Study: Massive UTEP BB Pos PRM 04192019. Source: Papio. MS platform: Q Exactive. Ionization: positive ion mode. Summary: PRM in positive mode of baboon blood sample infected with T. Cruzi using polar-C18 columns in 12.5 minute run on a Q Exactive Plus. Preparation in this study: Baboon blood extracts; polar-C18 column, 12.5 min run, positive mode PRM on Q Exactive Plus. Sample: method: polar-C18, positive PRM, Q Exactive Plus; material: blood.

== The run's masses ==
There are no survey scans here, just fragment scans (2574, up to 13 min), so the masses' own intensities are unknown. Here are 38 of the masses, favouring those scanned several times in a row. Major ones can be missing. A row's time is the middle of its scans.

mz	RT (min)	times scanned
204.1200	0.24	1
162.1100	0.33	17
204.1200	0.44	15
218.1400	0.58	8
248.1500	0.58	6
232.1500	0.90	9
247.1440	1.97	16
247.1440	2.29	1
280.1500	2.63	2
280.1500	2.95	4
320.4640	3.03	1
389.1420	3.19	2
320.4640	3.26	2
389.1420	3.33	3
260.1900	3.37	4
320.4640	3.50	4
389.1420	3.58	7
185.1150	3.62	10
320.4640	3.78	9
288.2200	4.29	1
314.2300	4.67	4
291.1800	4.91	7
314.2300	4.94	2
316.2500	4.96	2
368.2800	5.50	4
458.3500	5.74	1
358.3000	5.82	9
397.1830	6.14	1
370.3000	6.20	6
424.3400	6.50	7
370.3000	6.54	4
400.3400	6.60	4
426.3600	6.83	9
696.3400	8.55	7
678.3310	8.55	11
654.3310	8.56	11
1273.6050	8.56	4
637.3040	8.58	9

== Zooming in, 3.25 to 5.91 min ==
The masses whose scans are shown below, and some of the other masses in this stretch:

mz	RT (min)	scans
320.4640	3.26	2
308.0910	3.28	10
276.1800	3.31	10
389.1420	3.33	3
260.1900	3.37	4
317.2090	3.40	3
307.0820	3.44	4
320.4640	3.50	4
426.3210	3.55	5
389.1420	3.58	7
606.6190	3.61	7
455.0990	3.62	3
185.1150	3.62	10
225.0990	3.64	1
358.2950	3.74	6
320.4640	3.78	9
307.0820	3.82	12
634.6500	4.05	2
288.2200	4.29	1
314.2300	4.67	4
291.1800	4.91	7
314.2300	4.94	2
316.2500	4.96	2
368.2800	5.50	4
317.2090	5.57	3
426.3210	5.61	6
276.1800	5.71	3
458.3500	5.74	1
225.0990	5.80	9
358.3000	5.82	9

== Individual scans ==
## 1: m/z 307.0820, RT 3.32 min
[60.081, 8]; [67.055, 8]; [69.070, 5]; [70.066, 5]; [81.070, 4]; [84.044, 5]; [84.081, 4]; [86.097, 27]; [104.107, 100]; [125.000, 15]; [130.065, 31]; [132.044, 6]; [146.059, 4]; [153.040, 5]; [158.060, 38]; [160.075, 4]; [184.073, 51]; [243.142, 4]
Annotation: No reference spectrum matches. No formula scored well. By mass alone: 130.065 C9H8N+, 104.107 C5H14NO+, 86.097 C5H12N+, 70.066 C4H8N+, 67.055 C5H7+, 60.081 C3H10N+. Commonly read as 130.065 (indole methylene), 104.107 (choline), though other structures fit.

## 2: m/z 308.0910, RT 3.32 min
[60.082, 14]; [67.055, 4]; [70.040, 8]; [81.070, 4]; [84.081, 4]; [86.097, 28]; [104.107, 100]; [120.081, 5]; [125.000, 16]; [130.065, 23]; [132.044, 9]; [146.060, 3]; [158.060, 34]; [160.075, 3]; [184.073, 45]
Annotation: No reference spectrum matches. Tentative formulas, best first: C18H14NO4+, score 0.70; C10H18N3O6S+, score 0.18. If C18H14NO4+: fragments: 158.060 C10H8NO+, 132.044 C8H6NO+, 130.065 C9H8N+.

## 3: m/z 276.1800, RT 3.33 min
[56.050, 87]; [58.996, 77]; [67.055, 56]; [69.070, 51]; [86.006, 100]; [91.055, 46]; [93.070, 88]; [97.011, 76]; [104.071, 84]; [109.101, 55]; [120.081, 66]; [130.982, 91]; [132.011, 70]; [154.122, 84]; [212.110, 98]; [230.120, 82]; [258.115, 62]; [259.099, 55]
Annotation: Composition C13H26NO5+; not identified further. This scan alone may not settle the call.

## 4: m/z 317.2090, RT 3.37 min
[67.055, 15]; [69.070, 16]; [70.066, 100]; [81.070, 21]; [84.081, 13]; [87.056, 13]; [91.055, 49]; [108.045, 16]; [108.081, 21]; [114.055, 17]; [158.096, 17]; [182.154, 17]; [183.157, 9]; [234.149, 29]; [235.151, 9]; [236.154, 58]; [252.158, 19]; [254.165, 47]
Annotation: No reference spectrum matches. No formula scored well. By mass alone: 114.055 C5H8NO2+, 108.081 C7H10N+, 91.055 C7H7+, 87.056 C3H7N2O+, 84.081 C5H10N+, 81.070 C6H9+, 70.066 C4H8N+, 69.070 C5H9+, 67.055 C5H7+. Commonly read as 91.055 (benzyl or tropylium), 70.066 (proline immonium), though other structures fit.

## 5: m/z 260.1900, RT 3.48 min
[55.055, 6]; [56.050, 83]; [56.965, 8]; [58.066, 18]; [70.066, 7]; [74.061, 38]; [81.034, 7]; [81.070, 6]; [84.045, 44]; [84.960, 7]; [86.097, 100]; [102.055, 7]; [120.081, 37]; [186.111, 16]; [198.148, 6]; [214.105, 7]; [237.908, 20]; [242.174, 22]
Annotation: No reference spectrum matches. No formula scored well. By mass alone: 86.097 C5H12N+, 81.070 C6H9+, 70.066 C4H8N+, 58.066 C3H8N+, 56.050 C3H6N+, 55.055 C4H7+. Commonly read as 86.097 (leucine or isoleucine immonium), though other structures fit.

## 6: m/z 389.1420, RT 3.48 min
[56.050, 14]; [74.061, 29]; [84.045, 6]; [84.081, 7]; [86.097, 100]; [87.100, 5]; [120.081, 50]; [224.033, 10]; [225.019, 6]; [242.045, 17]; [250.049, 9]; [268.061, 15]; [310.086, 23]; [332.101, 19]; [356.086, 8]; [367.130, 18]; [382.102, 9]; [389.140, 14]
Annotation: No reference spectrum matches. No formula scored well. By mass alone: 86.097 C5H12N+, 84.081 C5H10N+, 84.045 C4H6NO+, 74.061 C3H8NO+, 56.050 C3H6N+. Commonly read as 86.097 (leucine or isoleucine immonium), though other structures fit.

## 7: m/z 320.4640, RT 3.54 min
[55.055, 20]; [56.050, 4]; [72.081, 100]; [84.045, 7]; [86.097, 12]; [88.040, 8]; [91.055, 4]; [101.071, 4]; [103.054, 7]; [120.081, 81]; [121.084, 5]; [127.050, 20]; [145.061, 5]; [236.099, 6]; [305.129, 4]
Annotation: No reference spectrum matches. No formula scored well. By mass alone: 103.054 C8H7+, 88.040 C3H6NO2+, 86.097 C5H12N+, 84.045 C4H6NO+, 72.081 C4H10N+, 55.055 C4H7+.

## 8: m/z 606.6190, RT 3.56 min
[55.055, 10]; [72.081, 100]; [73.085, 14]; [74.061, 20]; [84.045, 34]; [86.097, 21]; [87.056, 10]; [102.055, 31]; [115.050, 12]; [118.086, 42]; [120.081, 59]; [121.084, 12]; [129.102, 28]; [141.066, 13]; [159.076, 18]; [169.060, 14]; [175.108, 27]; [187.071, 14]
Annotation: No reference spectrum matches. Tentative formulas, best first: C40H80NO2+, score 0.49. By mass alone: 120.081 C8H10N+, 118.086 C5H12NO2+, 102.055 C4H8NO2+, 87.056 C3H7N2O+, 86.097 C5H12N+, 84.045 C4H6NO+, 74.061 C3H8NO+, 72.081 C4H10N+, 55.055 C4H7+. Commonly read as 120.081 (phenylalanine immonium), 86.097 (leucine or isoleucine immonium), 84.045 (glutamate or glutamine fragment), though other structures fit.

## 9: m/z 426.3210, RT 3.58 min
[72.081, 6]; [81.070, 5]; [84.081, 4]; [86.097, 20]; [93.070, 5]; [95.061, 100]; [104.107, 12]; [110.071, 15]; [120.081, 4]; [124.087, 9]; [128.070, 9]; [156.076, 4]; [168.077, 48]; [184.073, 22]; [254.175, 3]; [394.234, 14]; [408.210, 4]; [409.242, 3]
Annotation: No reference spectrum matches. No formula scored well. By mass alone: 104.107 C5H14NO+, 95.061 C5H7N2+, 86.097 C5H12N+, 72.081 C4H10N+.

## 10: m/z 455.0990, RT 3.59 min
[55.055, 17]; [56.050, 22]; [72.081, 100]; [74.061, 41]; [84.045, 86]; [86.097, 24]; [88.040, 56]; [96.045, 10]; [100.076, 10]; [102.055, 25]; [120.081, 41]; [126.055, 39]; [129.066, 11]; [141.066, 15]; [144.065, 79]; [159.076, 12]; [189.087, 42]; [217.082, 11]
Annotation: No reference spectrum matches. No formula scored well. By mass alone: 102.055 C4H8NO2+, 88.040 C3H6NO2+, 86.097 C5H12N+, 84.045 C4H6NO+, 74.061 C3H8NO+, 72.081 C4H10N+, 56.050 C3H6N+, 55.055 C4H7+. Commonly read as 84.045 (glutamate or glutamine fragment), though other structures fit.

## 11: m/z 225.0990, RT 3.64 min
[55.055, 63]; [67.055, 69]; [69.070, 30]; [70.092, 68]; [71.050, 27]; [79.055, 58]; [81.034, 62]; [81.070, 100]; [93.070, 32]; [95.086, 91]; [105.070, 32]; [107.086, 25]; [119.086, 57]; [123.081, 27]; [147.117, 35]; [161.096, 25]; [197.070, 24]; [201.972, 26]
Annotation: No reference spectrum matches. Tentative formulas, best first: C9H13N4O3+, score 0.08. By mass alone: 119.086 C9H11+, 107.086 C8H11+, 105.070 C8H9+, 95.086 C7H11+, 93.070 C7H9+, 81.070 C6H9+, 79.055 C6H7+, 69.070 C5H9+, 67.055 C5H7+, 55.055 C4H7+.

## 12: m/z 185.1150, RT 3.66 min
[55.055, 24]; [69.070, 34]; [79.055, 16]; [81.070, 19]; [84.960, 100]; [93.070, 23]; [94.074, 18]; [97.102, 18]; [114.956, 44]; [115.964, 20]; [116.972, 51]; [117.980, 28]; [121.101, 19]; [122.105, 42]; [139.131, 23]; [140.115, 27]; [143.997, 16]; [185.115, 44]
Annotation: Likely inorganic or metal-containing ion. This scan alone may not settle the call. (p = 0.78)

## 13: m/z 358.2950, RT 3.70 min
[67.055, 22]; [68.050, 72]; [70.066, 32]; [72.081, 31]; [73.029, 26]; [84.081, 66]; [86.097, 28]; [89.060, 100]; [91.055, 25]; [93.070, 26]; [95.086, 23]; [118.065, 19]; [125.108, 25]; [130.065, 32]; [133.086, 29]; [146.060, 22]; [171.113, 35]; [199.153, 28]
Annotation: Tentative composition C20H40NO4+. (p = 0.59).
Fragment ions:
  67.055 C5H7+
  68.050 C4H6N+
  70.066 C4H8N+
  72.081 C4H10N+
  73.029 C3H5O2+
  84.081 C5H10N+
  86.097 C5H12N+
  91.055 C7H7+
  93.070 C7H9+
  95.086 C7H11+
  118.065 C8H8N+
  130.065 C9H8N+

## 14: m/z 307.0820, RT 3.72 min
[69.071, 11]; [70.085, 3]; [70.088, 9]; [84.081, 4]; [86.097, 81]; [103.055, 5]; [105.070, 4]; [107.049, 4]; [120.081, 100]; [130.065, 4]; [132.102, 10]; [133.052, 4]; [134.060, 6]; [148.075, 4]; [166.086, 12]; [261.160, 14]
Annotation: Tentative composition C16H11N4O3+. This spectrum alone may not be enough to confirm it.

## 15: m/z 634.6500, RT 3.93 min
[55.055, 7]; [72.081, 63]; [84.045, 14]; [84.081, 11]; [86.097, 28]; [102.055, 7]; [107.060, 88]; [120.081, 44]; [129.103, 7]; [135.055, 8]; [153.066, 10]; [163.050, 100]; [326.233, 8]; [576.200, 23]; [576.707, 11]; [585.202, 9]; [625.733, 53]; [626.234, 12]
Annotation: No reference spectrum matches. No formula scored well. By mass alone: 102.055 C4H8NO2+, 86.097 C5H12N+, 84.081 C5H10N+, 84.045 C4H6NO+, 72.081 C4H10N+, 55.055 C4H7+. Commonly read as 86.097 (leucine or isoleucine immonium), though other structures fit.

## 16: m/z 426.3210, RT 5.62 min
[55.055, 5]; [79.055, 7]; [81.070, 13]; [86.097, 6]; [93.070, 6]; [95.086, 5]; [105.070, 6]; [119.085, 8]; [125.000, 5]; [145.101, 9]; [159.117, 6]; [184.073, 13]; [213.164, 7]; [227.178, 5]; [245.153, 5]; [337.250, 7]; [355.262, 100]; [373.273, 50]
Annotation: Composition C24H44NO5+; not identified further. (p = 1.00). Likely class: Steroids and steroid derivatives.
Fragment ions:
  55.055 C4H7+
  79.055 C6H7+
  81.070 C6H9+
  93.070 C7H9+
  95.086 C7H11+
  105.070 C8H9+
  119.085 C9H11+
  145.101 C11H13+
  159.117 C12H15+
  213.164 C16H21+
  227.178 C17H23+
  355.262 C24H35O2+
  373.273 C24H37O3+ (2 H2O + NH3 lost)

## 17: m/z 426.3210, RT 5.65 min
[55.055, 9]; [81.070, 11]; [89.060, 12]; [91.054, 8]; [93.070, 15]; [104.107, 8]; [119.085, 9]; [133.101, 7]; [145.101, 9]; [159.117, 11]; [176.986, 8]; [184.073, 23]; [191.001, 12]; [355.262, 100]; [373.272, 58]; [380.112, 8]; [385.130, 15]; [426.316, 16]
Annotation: Composition C24H44NO5+; not identified further. (p = 1.00). Likely class: Steroids and steroid derivatives.
Fragment ions:
  55.055 C4H7+
  81.070 C6H9+
  91.054 C7H7+
  93.070 C7H9+
  119.085 C9H11+
  133.101 C10H13+
  145.101 C11H13+
  159.117 C12H15+
  355.262 C24H35O2+
  373.272 C24H37O3+ (2 H2O + NH3 lost)

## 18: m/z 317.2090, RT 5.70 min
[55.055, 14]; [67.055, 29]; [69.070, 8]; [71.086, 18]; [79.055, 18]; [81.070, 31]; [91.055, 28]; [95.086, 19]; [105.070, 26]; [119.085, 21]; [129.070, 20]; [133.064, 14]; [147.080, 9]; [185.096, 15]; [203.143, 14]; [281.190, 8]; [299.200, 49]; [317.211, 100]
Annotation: Composition C20H29O3+; not identified further. (p = 1.00).
Fragment ions:
  55.055 C4H7+
  67.055 C5H7+
  69.070 C5H9+
  71.086 C5H11+
  79.055 C6H7+
  81.070 C6H9+
  91.055 C7H7+
  95.086 C7H11+
  105.070 C8H9+
  119.085 C9H11+ (C11H18O3 lost)
  129.070 C10H9+ (C10H20O3 lost)
  133.064 C9H9O+ (C11H20O2 lost)
  147.080 C10H11O+ (C10H18O2 lost)
  185.096 C13H13O+ (C7H16O2 lost)
  203.143 C14H19O+ (C6H10O2 lost)
  281.190 C20H25O+ (2 H2O lost)
  299.200 C20H27O2+ (H2O lost)
  317.211 C20H29O3+ (precursor)

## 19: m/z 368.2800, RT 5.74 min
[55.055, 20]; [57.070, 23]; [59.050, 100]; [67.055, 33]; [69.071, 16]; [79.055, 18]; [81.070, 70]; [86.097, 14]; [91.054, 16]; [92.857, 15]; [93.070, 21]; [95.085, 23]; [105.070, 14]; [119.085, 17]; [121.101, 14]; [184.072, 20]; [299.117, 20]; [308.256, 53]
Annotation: Composition C21H38NO4+; not identified further. (p = 0.99).
Fragment ions:
  55.055 C4H7+
  57.070 C4H9+
  59.050 C3H7O+
  67.055 C5H7+
  69.071 C5H9+
  79.055 C6H7+
  81.070 C6H9+
  86.097 C5H12N+
  91.054 C7H7+
  93.070 C7H9+
  95.085 C7H11+
  105.070 C8H9+
  119.085 C9H11+
  121.101 C9H13+
  308.256 C19H34NO2+ (C2H4O2 lost)

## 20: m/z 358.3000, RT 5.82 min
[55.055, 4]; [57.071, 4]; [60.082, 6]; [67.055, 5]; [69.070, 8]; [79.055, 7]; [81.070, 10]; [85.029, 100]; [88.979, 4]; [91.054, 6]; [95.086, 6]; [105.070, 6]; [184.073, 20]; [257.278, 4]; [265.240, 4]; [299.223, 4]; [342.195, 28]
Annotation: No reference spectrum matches. No formula scored well. By mass alone: 105.070 C8H9+, 95.086 C7H11+, 91.054 C7H7+, 85.029 C4H5O2+, 81.070 C6H9+, 79.055 C6H7+, 69.070 C5H9+, 60.082 C3H10N+. Commonly read as 85.029 (the acylcarnitine marker), though other structures fit.

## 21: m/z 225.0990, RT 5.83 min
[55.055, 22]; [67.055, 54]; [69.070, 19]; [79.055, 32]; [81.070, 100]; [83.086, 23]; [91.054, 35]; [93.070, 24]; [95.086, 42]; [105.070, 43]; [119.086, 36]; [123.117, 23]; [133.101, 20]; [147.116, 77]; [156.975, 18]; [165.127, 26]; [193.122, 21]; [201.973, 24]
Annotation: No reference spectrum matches. No formula scored well. By mass alone: 119.086 C9H11+, 105.070 C8H9+, 95.086 C7H11+, 93.070 C7H9+, 91.054 C7H7+, 83.086 C6H11+, 81.070 C6H9+, 79.055 C6H7+, 69.070 C5H9+, 67.055 C5H7+, 55.055 C4H7+. Commonly read as 91.054 (benzyl or tropylium), though other structures fit.

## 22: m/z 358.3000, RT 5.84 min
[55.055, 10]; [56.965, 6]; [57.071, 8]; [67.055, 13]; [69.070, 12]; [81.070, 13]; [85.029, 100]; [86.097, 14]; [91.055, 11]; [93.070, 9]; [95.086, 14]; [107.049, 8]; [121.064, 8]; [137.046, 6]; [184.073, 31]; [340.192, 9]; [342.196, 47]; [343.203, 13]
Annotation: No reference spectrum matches. No formula scored well. By mass alone: 95.086 C7H11+, 93.070 C7H9+, 91.055 C7H7+, 86.097 C5H12N+, 85.029 C4H5O2+, 81.070 C6H9+, 69.070 C5H9+, 67.055 C5H7+, 57.071 C4H9+, 55.055 C4H7+.

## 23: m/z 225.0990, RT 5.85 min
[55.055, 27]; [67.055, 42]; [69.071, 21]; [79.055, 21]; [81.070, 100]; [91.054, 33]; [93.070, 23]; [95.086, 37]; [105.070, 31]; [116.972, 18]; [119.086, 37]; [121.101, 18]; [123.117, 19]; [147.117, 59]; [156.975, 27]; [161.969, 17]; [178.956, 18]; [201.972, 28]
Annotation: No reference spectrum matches. No formula scored well. By mass alone: 119.086 C9H11+, 105.070 C8H9+, 95.086 C7H11+, 93.070 C7H9+, 91.054 C7H7+, 81.070 C6H9+, 79.055 C6H7+, 69.071 C5H9+, 67.055 C5H7+, 55.055 C4H7+. Commonly read as 91.054 (benzyl or tropylium), though other structures fit.

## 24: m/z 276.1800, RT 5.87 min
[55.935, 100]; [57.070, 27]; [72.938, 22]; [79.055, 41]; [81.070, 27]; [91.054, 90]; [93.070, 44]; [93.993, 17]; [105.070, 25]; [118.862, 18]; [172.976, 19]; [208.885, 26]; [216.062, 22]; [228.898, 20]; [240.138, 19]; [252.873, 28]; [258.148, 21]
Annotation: Tentative composition C13H26NO5+. This scan alone may not settle the call. (p = 0.80).
Fragment ions:
  57.070 C4H9+
  79.055 C6H7+
  81.070 C6H9+ (C7H17NO5 lost)
  91.054 C7H7+
  93.070 C7H9+
  93.993 C4NO2+
  105.070 C8H9+

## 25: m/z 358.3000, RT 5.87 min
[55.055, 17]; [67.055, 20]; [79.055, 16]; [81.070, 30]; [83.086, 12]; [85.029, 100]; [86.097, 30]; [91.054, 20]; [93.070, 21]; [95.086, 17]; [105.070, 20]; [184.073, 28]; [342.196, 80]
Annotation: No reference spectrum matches. No formula scored well. By mass alone: 105.070 C8H9+, 95.086 C7H11+, 93.070 C7H9+, 91.054 C7H7+, 86.097 C5H12N+, 85.029 C4H5O2+, 83.086 C6H11+, 81.070 C6H9+, 79.055 C6H7+, 67.055 C5H7+, 55.055 C4H7+. Commonly read as 91.054 (benzyl or tropylium), though other structures fit.

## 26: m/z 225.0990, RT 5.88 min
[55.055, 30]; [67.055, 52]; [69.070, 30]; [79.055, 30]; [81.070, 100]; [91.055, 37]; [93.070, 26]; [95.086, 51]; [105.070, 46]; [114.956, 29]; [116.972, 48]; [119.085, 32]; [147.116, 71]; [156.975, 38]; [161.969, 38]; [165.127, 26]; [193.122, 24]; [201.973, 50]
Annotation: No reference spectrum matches. No formula scored well. By mass alone: 105.070 C8H9+, 95.086 C7H11+, 93.070 C7H9+, 91.055 C7H7+, 81.070 C6H9+, 79.055 C6H7+, 69.070 C5H9+, 67.055 C5H7+, 55.055 C4H7+. Commonly read as 91.055 (benzyl or tropylium), though other structures fit.

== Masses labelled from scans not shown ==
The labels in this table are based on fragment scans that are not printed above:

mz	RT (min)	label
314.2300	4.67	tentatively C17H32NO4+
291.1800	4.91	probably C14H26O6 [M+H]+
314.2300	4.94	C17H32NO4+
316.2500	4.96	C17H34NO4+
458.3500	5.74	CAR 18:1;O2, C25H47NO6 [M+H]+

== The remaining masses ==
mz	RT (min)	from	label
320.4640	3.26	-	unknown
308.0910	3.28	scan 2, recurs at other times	unknown (perhaps background, or a peak's tail)
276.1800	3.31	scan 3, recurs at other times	probably C13H26NO5+ (perhaps background, or a peak's tail)
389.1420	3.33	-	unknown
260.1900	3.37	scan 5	unknown
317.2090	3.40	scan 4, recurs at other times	unknown (perhaps background, or a peak's tail)
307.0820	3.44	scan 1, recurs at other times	unknown (perhaps background, or a peak's tail)
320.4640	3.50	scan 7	unknown
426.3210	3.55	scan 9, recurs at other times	unknown (perhaps background, or a peak's tail)
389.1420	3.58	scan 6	unknown
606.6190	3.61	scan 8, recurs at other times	unknown (perhaps background, or a peak's tail)
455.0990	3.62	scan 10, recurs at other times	unknown (perhaps background, or a peak's tail)
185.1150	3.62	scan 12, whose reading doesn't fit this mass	unknown
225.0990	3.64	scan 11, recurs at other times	unknown (perhaps background, or a peak's tail)
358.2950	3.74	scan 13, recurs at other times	tentatively C20H40NO4+ (perhaps background, or a peak's tail)
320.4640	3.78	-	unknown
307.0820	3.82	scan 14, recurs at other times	tentatively C16H11N4O3+ (perhaps background, or a peak's tail)
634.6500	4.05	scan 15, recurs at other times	unknown (perhaps background, or a peak's tail)
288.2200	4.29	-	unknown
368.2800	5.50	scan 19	C21H38NO4+
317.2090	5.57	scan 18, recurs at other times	C20H29O3+ (perhaps background, or a peak's tail)
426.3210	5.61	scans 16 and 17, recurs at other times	C24H44NO5+ (perhaps background, or a peak's tail)
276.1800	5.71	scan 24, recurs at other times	tentatively C13H26NO5+ (perhaps background, or a peak's tail)
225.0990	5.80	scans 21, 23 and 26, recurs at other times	unknown (perhaps background, or a peak's tail)
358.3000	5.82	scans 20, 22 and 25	unknown